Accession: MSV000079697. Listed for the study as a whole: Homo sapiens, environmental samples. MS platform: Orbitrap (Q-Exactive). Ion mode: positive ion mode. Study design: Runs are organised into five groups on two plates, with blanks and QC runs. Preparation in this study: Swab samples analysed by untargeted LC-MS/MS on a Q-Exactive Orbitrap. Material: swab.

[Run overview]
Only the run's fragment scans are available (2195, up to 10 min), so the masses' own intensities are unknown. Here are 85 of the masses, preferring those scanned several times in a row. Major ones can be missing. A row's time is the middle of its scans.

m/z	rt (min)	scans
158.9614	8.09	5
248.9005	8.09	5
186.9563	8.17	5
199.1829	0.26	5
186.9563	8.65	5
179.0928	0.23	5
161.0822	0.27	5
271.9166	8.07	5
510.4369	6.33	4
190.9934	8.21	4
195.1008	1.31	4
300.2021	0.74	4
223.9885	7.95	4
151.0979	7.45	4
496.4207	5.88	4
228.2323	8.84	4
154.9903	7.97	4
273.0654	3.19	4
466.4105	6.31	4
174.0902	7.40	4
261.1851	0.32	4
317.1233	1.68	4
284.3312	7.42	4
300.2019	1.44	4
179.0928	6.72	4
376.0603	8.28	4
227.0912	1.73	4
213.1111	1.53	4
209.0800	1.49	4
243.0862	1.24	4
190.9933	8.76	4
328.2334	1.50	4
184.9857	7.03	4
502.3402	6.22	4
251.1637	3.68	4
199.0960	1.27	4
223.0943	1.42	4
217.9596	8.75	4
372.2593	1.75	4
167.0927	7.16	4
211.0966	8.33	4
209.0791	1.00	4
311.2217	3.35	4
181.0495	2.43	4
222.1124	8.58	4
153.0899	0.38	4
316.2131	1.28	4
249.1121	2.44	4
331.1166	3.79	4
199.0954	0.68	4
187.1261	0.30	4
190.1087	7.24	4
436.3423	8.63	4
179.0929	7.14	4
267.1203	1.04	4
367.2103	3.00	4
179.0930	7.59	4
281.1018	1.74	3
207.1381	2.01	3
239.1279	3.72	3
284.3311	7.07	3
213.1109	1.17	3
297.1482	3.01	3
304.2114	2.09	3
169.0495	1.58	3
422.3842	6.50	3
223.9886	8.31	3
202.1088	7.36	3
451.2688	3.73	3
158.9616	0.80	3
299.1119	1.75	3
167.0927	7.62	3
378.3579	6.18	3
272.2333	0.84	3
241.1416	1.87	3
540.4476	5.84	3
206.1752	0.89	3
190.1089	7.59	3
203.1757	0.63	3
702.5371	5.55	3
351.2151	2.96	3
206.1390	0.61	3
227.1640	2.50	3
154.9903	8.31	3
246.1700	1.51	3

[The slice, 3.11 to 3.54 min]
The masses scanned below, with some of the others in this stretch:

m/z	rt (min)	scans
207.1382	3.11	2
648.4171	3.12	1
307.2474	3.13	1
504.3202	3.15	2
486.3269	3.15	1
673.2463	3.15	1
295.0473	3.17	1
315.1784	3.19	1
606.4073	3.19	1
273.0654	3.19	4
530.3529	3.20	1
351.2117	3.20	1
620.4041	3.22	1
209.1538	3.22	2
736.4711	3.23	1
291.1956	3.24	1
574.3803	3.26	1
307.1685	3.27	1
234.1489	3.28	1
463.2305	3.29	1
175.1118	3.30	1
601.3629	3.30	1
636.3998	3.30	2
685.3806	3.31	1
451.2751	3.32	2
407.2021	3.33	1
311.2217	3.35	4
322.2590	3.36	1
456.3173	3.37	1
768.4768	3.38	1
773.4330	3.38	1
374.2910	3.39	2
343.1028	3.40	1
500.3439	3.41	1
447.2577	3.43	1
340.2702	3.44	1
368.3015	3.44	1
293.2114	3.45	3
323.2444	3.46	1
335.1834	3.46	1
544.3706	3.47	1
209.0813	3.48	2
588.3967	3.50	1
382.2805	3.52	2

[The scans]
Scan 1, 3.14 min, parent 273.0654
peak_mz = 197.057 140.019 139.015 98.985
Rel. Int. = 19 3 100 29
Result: Tentative formulas, best first: C14H15ClNaO2+ 0.11.

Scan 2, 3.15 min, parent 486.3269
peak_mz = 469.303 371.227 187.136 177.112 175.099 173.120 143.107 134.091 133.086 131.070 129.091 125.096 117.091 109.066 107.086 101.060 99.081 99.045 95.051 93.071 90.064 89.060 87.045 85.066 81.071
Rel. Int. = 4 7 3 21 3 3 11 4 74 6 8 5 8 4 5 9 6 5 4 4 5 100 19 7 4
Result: Likely formula C22H44O10 ([M+NH4]+, ion C22H48NO10+). (p = 0.71).
Peak formulas, by exact mass:
469.303 C22H45O10+
371.227 C16H35O9+
177.112 C8H17O4+
143.107 C8H15O2+
133.086 C6H13O3+
131.070 C6H11O3+
129.091 C7H13O2+
125.096 C8H13O+
117.091 C6H13O2+
107.086 C8H11+
101.060 C5H9O2+
99.081 C6H11O+
99.045 C5H7O2+
89.060 C4H9O2+
87.045 C4H7O2+

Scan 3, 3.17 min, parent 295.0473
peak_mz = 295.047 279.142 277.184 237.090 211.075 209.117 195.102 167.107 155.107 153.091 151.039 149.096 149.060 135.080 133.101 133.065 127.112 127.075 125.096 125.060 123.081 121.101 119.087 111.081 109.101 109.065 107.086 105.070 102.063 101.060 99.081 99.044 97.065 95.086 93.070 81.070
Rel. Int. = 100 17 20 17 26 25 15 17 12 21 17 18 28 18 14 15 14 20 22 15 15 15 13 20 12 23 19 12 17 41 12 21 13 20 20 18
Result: By mass alone: 155.107 C9H15O2+, 135.080 C9H11O+, 127.112 C8H15O+, 127.075 C7H11O2+, 125.096 C8H13O+, 125.060 C7H9O2+, 123.081 C8H11O+, 111.081 C7H11O+, 109.101 C8H13+, 109.065 C7H9O+, 107.086 C8H11+, 105.070 C8H9+, 101.060 C5H9O2+, 99.081 C6H11O+, 99.044 C5H7O2+, 97.065 C6H9O+, 95.086 C7H11+, 93.070 C7H9+, 81.070 C6H9+.

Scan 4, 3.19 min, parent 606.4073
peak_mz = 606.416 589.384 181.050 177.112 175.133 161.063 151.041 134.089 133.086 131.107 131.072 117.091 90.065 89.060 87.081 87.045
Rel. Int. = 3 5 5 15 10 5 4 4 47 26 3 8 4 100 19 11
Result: Likely formula C27H56O13 ([M+NH4]+, ion C27H60NO13+). (p = 0.99). Likely class: Organooxygen compounds.
Peak formulas, by exact mass:
181.050 C9H9O4+
177.112 C8H17O4+
175.133 C9H19O3+
133.086 C6H13O3+
131.107 C7H15O2+
117.091 C6H13O2+
89.060 C4H9O2+
87.081 C5H11O+
87.045 C4H7O2+
Chance of each structure for C27H56O13 [M+NH4]+:
CCCOCCOCCOCCOCCOCCOCCOCCOCCOCCOCCOCCOCCO, p=0.28
CC(C)OCCOCCOCCOCCOCCOCCOCCOCCOCCOCCOCCOCCO, p=0.24
something else, p=0.48

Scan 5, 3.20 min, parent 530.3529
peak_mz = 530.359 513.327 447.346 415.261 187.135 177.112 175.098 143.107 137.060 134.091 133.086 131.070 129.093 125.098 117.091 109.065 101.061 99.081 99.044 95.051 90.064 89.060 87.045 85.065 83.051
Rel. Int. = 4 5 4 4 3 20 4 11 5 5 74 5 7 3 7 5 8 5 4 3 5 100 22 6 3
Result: Likely formula C24H48O11 ([M+NH4]+, ion C24H52NO11+). (p = 0.95). Likely class: Organooxygen compounds.
Peak formulas, by exact mass:
530.359 C24H52NO11+ precursor
513.327 C24H49O11+
177.112 C8H17O4+
143.107 C8H15O2+
137.060 C8H9O2+
133.086 C6H13O3+
131.070 C6H11O3+
117.091 C6H13O2+
109.065 C7H9O+
99.081 C6H11O+
99.044 C5H7O2+
89.060 C4H9O2+
87.045 C4H7O2+
85.065 C5H9O+

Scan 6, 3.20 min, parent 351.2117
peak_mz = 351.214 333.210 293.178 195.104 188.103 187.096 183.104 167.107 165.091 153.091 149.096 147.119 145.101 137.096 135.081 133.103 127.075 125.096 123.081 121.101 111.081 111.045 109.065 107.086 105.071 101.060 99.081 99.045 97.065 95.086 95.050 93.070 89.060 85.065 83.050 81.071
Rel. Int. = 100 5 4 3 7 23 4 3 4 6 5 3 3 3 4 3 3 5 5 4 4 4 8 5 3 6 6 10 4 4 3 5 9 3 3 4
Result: Tentative formulas, best first: C15H31N2O7+ 0.09. By mass alone: 149.096 C10H13O+, 145.101 C11H13+, 137.096 C9H13O+, 135.081 C9H11O+, 127.075 C7H11O2+, 125.096 C8H13O+, 123.081 C8H11O+, 121.101 C9H13+, 111.081 C7H11O+, 111.045 C6H7O2+, 109.065 C7H9O+, 107.086 C8H11+, 101.060 C5H9O2+, 99.081 C6H11O+, 99.045 C5H7O2+, 97.065 C6H9O+, 95.086 C7H11+, 95.050 C6H7O+, 93.070 C7H9+, 89.060 C4H9O2+, 85.065 C5H9O+, 83.050 C5H7O+, 81.071 C6H9+. Possible markers: 89.060 (polyethylene glycol unit).

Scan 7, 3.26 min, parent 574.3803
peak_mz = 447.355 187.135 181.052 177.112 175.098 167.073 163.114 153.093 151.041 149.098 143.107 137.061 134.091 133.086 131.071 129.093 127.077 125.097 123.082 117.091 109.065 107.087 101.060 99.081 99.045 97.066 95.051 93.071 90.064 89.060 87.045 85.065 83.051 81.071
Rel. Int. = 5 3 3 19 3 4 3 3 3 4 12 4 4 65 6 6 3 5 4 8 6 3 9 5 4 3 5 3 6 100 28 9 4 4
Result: Likely formula C26H52O12 ([M+NH4]+, ion C26H56NO12+). (p = 0.93).
Peak formulas, by exact mass:
177.112 C8H17O4+
143.107 C8H15O2+
133.086 C6H13O3+
131.071 C6H11O3+
125.097 C8H13O+
117.091 C6H13O2+
109.065 C7H9O+
101.060 C5H9O2+
99.081 C6H11O+
89.060 C4H9O2+
87.045 C4H7O2+
85.065 C5H9O+

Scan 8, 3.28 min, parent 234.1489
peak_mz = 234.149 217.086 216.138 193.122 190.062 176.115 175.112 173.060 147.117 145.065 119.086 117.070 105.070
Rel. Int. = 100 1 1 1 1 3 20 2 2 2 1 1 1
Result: Composition C14H20NO2+; not identified further. (p = 1.00).
Peak formulas, by exact mass:
234.149 C14H20NO2+ precursor
216.138 C14H18NO+
175.112 C12H15O+
147.117 C11H15+
145.065 C10H9O+
119.086 C9H11+
105.070 C8H9+

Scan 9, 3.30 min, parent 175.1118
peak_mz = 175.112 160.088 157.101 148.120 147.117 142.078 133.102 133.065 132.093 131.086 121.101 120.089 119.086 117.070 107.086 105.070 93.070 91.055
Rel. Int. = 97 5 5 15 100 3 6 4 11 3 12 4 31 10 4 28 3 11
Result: Composition C12H15O+; not identified further. (p = 1.00).
Peak formulas, by exact mass:
175.112 C12H15O+ precursor
157.101 C12H13+
147.117 C11H15+
133.102 C10H13+
132.093 C10H12+•
121.101 C9H13+
119.086 C9H11+
117.070 C9H9+
107.086 C8H11+
105.070 C8H9+
91.055 C7H7+

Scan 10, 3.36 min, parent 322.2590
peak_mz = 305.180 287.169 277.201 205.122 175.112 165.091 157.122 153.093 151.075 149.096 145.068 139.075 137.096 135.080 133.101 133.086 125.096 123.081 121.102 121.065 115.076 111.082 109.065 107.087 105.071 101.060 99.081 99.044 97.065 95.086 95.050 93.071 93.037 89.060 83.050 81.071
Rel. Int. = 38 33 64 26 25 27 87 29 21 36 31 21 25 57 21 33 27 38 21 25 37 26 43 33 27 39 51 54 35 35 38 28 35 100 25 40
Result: Likely formula C16H32O5 ([M+NH4]+, ion C16H36NO5+). (p = 0.77).
Peak formulas, by exact mass:
277.201 C14H29O5+
175.112 C12H15O+
165.091 C10H13O2+
157.122 C9H17O2+
151.075 C9H11O2+
149.096 C10H13O+
139.075 C8H11O2+
137.096 C9H13O+
135.080 C9H11O+
133.101 C10H13+
133.086 C6H13O3+
125.096 C8H13O+
123.081 C8H11O+
121.102 C9H13+
121.065 C8H9O+
115.076 C6H11O2+
109.065 C7H9O+
101.060 C5H9O2+
99.081 C6H11O+
99.044 C5H7O2+
97.065 C6H9O+
95.086 C7H11+
95.050 C6H7O+
93.071 C7H9+
89.060 C4H9O2+
83.050 C5H7O+
81.071 C6H9+

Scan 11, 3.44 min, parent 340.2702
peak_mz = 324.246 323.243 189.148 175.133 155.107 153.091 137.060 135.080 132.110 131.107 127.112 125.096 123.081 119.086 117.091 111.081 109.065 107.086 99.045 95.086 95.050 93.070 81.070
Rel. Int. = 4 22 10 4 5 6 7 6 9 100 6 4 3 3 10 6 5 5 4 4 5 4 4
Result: Tentative composition C16H38NO6+. This ion alone may not settle the call. (p = 0.63).
Peak formulas, by exact mass:
323.243 C16H35O6+
175.133 C9H19O3+
155.107 C9H15O2+
153.091 C9H13O2+
137.060 C8H9O2+
135.080 C9H11O+
131.107 C7H15O2+
127.112 C8H15O+
117.091 C6H13O2+
111.081 C7H11O+
109.065 C7H9O+
107.086 C8H11+
99.045 C5H7O2+
95.050 C6H7O+

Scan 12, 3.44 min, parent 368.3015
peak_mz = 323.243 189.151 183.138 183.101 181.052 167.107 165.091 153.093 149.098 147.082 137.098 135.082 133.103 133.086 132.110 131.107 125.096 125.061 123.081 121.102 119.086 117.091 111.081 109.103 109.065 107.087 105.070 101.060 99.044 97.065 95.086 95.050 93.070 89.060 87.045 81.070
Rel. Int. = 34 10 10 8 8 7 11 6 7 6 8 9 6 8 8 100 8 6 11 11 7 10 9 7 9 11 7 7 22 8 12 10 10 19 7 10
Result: Likely formula C18H38O6 ([M+NH4]+, ion C18H42NO6+). (p = 0.78).
Peak formulas, by exact mass:
323.243 C16H35O6+
189.151 C13H19N+•
183.138 C11H19O2+
183.101 C10H15O3+
167.107 C10H15O2+
165.091 C10H13O2+
133.086 C6H13O3+
131.107 C7H15O2+
125.096 C8H13O+
123.081 C8H11O+
121.102 C9H13+
119.086 C9H11+
117.091 C6H13O2+
111.081 C7H11O+
109.065 C7H9O+
105.070 C8H9+
101.060 C5H9O2+
99.044 C5H7O2+
97.065 C6H9O+
95.086 C7H11+
95.050 C6H7O+
93.070 C7H9+
89.060 C4H9O2+
81.070 C6H9+

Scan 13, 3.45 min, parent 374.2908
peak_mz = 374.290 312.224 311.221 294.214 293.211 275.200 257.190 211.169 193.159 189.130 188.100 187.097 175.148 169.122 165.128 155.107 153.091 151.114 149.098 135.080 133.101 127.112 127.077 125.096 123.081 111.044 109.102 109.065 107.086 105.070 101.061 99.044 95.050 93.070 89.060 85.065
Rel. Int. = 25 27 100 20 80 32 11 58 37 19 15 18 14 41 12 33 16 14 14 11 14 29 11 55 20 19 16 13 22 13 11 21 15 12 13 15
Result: Tentative composition C20H40NO5+. A better scan would help confirm this. (p = 0.81).
Peak formulas, by exact mass:
374.290 C20H40NO5+ precursor
311.221 C18H31O4+
293.211 C18H29O3+
275.200 C18H27O2+
257.190 C18H25O+
211.169 C13H23O2+
193.159 C13H21O+
187.097 C9H15O4+
175.148 C13H19+
169.122 C10H17O2+
165.128 C11H17O+
155.107 C9H15O2+
153.091 C9H13O2+
135.080 C9H11O+
133.101 C10H13+
127.112 C8H15O+
125.096 C8H13O+
123.081 C8H11O+
111.044 C6H7O2+
109.102 C8H13+
109.065 C7H9O+
107.086 C8H11+
105.070 C8H9+
99.044 C5H7O2+
95.050 C6H7O+
93.070 C7H9+
85.065 C5H9O+

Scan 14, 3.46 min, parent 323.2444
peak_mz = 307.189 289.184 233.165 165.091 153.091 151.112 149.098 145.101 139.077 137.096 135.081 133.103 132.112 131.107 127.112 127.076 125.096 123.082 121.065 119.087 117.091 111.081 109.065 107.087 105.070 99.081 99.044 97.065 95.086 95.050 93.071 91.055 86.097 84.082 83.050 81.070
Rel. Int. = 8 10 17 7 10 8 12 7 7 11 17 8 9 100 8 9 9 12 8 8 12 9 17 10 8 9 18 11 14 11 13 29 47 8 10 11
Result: Tentative formulas, best first: C17H31N4O2+ 0.11. By mass alone: 145.101 C11H13+, 131.107 C7H15O2+, 121.065 C8H9O+, 117.091 C6H13O2+, 111.081 C7H11O+, 109.065 C7H9O+, 105.070 C8H9+, 99.081 C6H11O+, 99.044 C5H7O2+, 97.065 C6H9O+, 95.086 C7H11+, 95.050 C6H7O+, 91.055 C7H7+, 86.097 C5H12N+, 83.050 C5H7O+, 81.070 C6H9+. Possible markers: 91.055 (benzyl or tropylium), 86.097 (leucine or isoleucine immonium).

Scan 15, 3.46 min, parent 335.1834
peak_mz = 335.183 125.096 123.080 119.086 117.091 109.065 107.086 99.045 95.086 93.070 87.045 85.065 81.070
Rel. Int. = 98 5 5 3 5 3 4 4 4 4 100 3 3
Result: Likely formula C17H28O5 ([M+Na]+, ion C17H28NaO5+). A better scan would help confirm this. (p = 0.75).
Peak formulas, by exact mass:
335.183 C17H28NaO5+ precursor
125.096 C8H13O+
123.080 C8H11O+
117.091 C6H13O2+
95.086 C7H11+
87.045 C4H7O2+

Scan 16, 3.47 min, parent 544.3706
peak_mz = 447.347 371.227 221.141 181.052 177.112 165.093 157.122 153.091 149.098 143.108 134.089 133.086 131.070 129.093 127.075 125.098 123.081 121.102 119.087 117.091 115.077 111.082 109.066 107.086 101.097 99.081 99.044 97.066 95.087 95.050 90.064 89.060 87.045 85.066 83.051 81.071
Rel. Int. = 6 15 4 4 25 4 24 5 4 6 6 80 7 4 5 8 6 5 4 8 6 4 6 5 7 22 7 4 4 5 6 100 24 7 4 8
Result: Tentative composition C25H54NO11+. A better scan would help confirm this. (p = 0.52).
Peak formulas, by exact mass:
371.227 C16H35O9+
177.112 C8H17O4+
157.122 C9H17O2+
153.091 C9H13O2+
133.086 C6H13O3+
131.070 C6H11O3+
127.075 C7H11O2+
123.081 C8H11O+
121.102 C9H13+
117.091 C6H13O2+
107.086 C8H11+
101.097 C6H13O+
99.081 C6H11O+
99.044 C5H7O2+
95.050 C6H7O+
89.060 C4H9O2+
87.045 C4H7O2+
81.071 C6H9+

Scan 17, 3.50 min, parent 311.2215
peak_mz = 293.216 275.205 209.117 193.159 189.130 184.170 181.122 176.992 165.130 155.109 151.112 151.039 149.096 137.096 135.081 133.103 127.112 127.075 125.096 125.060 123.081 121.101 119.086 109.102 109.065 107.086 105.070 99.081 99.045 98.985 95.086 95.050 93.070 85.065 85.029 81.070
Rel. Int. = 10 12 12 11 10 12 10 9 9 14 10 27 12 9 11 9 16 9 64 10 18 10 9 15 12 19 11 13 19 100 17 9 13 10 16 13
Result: Likely formula C18H30O4 ([M+H]+, ion C18H31O4+). (p = 0.84).
Peak formulas, by exact mass:
209.117 C12H17O3+
193.159 C13H21O+
181.122 C11H17O2+
151.112 C10H15O+
151.039 C8H7O3+
149.096 C10H13O+
137.096 C9H13O+
135.081 C9H11O+
127.112 C8H15O+
127.075 C7H11O2+
125.096 C8H13O+
125.060 C7H9O2+
123.081 C8H11O+
121.101 C9H13+
119.086 C9H11+
109.102 C8H13+
109.065 C7H9O+
107.086 C8H11+
105.070 C8H9+
99.081 C6H11O+
99.045 C5H7O2+
95.086 C7H11+
95.050 C6H7O+
93.070 C7H9+
85.065 C5H9O+
85.029 C4H5O2+
81.070 C6H9+

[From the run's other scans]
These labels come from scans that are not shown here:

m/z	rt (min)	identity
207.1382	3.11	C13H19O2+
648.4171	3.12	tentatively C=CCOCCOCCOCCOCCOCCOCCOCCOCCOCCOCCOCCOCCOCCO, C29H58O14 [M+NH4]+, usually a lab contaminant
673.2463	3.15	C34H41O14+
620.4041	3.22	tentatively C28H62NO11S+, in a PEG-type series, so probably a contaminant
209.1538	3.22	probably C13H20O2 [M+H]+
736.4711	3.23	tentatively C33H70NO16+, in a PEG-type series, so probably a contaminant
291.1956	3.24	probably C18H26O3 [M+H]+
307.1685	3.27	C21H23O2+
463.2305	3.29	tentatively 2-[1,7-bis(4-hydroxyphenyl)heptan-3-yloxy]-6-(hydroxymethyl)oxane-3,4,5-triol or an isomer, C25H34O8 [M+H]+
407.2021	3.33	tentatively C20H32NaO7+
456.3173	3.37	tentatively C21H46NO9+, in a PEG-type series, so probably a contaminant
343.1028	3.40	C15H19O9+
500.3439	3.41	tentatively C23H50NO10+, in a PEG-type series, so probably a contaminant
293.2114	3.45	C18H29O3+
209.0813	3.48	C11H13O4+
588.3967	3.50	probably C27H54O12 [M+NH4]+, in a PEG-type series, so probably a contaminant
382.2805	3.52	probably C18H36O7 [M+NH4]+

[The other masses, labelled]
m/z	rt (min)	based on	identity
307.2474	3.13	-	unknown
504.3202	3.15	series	probably a PEG-type polymer or detergent, in a series 44.026 Da apart in neutral mass
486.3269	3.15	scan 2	probably C22H44O10 [M+NH4]+, in a PEG-type series, so probably a contaminant
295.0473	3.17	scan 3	unknown
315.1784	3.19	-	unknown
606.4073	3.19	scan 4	probably C27H56O13 [M+NH4]+
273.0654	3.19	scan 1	unknown
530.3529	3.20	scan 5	probably C24H48O11 [M+NH4]+, in a PEG-type series, so probably a contaminant
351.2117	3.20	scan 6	unknown
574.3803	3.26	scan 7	probably C26H52O12 [M+NH4]+, in a PEG-type series, so probably a contaminant
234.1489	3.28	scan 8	C14H20NO2+
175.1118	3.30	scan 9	C12H15O+
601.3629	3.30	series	probably a PEG-type polymer or detergent, in a series 44.026 Da apart in neutral mass
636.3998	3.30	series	probably a PEG-type polymer or detergent, in a series 44.026 Da apart in neutral mass
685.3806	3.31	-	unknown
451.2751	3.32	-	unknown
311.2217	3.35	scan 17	probably C18H30O4 [M+H]+
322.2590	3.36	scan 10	probably C16H32O5 [M+NH4]+
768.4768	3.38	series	probably a PEG-type polymer or detergent, in a series 44.026 Da apart in neutral mass
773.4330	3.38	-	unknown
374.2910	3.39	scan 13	tentatively C20H40NO5+
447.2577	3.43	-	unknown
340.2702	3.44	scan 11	tentatively C16H38NO6+
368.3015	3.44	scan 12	probably C18H38O6 [M+NH4]+
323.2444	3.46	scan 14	unknown
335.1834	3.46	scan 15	probably C17H28O5 [M+Na]+
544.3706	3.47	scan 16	tentatively C25H54NO11+, in a PEG-type series, so probably a contaminant